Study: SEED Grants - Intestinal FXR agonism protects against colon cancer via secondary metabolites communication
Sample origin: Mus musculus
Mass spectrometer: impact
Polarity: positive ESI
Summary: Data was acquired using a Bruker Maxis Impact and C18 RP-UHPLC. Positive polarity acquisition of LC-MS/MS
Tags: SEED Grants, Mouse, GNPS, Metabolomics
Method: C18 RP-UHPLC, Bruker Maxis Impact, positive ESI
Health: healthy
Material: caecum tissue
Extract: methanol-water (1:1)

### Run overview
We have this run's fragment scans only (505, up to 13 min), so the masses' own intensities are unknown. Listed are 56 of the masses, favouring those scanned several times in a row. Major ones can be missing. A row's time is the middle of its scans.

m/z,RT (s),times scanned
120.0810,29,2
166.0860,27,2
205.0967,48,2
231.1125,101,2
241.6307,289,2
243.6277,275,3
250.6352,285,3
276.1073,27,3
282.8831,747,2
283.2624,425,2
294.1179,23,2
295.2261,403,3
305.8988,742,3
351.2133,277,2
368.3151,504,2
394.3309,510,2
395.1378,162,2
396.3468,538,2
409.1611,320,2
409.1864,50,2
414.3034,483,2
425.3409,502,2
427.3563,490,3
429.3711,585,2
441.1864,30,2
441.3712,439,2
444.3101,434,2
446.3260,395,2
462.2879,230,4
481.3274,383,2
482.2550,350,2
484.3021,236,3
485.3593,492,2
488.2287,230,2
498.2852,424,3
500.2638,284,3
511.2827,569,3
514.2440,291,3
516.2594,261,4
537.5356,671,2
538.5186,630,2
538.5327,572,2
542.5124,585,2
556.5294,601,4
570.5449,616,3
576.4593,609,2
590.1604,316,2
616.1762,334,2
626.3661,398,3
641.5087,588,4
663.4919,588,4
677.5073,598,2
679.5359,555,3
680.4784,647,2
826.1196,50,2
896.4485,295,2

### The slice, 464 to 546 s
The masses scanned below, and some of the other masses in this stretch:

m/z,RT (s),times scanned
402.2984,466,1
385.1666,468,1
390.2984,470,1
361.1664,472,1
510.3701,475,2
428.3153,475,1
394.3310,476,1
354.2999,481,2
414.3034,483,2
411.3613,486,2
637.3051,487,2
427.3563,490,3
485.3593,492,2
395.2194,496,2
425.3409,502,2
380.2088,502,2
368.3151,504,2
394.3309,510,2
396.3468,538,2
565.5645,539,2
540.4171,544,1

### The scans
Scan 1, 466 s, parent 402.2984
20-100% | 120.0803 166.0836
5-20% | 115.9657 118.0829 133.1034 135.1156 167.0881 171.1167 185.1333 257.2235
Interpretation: Likely the lipid FA 16:1 amide of phenylalanine (C25H39NO3, [M+H]+).

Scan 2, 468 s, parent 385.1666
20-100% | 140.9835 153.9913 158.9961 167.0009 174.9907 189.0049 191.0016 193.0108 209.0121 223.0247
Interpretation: Likely metal adduct ion. (p = 0.65)

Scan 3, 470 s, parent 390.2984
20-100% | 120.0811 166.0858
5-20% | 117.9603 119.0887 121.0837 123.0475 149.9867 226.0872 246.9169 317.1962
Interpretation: Tentatively Phe-C15:0, CCCCCCCCCCCCCCC(=O)NC(Cc1ccccc1)C(=O)O or a related isomer (C24H39NO3, [M+H]+). (p = 0.66).
Structure candidates for C24H39NO3 [M+H]+, most likely first:
- Phe-C15:0, CCCCCCCCCCCCCCC(=O)NC(Cc1ccccc1)C(=O)O: 0.47
- not listed: 0.53
Assigned peaks:
- 166.0858 C9H12NO2+
- 120.0811 C8H10N+

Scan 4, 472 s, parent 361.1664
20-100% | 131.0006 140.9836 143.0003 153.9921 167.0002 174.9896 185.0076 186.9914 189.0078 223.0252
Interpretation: Likely metal adduct ion. (p = 0.82)

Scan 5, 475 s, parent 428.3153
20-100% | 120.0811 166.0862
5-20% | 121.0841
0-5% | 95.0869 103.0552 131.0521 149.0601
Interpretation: Tentatively the lipid FA 18:2 amide of phenylalanine (C27H41NO3, [M+H]+). (p = 0.67).
Assigned peaks:
- 166.0862 C9H12NO2+
- 120.0811 C8H10N+

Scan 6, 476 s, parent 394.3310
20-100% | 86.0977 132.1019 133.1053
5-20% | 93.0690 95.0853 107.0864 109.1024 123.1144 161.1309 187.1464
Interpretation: Likely the lipid FA 18:2 amide of leucine (C24H43NO3, [M+H]+).

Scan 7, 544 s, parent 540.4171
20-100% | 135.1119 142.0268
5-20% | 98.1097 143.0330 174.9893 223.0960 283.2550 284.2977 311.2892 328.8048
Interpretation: Ranked ion formulas (unconfirmed): C31H59NO4P+ 0.14.

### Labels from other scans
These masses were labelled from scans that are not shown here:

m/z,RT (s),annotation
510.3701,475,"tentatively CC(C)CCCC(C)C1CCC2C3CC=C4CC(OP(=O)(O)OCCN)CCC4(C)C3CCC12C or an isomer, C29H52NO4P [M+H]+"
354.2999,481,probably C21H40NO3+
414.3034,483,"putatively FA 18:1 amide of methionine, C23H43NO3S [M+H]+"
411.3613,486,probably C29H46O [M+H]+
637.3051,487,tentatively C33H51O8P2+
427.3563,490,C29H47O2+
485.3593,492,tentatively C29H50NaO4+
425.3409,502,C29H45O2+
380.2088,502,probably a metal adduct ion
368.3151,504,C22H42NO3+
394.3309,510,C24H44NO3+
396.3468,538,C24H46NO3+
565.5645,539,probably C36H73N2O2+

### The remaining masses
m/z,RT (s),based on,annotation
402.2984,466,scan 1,"likely FA 16:1 amide of phenylalanine, C25H39NO3 [M+H]+"
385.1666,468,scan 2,probably a metal adduct ion
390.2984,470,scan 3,"tentatively Phe-C15:0 or an isomer, C24H39NO3 [M+H]+"
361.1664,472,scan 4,probably a metal adduct ion
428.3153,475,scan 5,"tentatively FA 18:2 amide of phenylalanine, C27H41NO3 [M+H]+"
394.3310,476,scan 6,"likely FA 18:2 amide of leucine, C24H43NO3 [M+H]+"
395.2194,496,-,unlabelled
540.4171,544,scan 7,unlabelled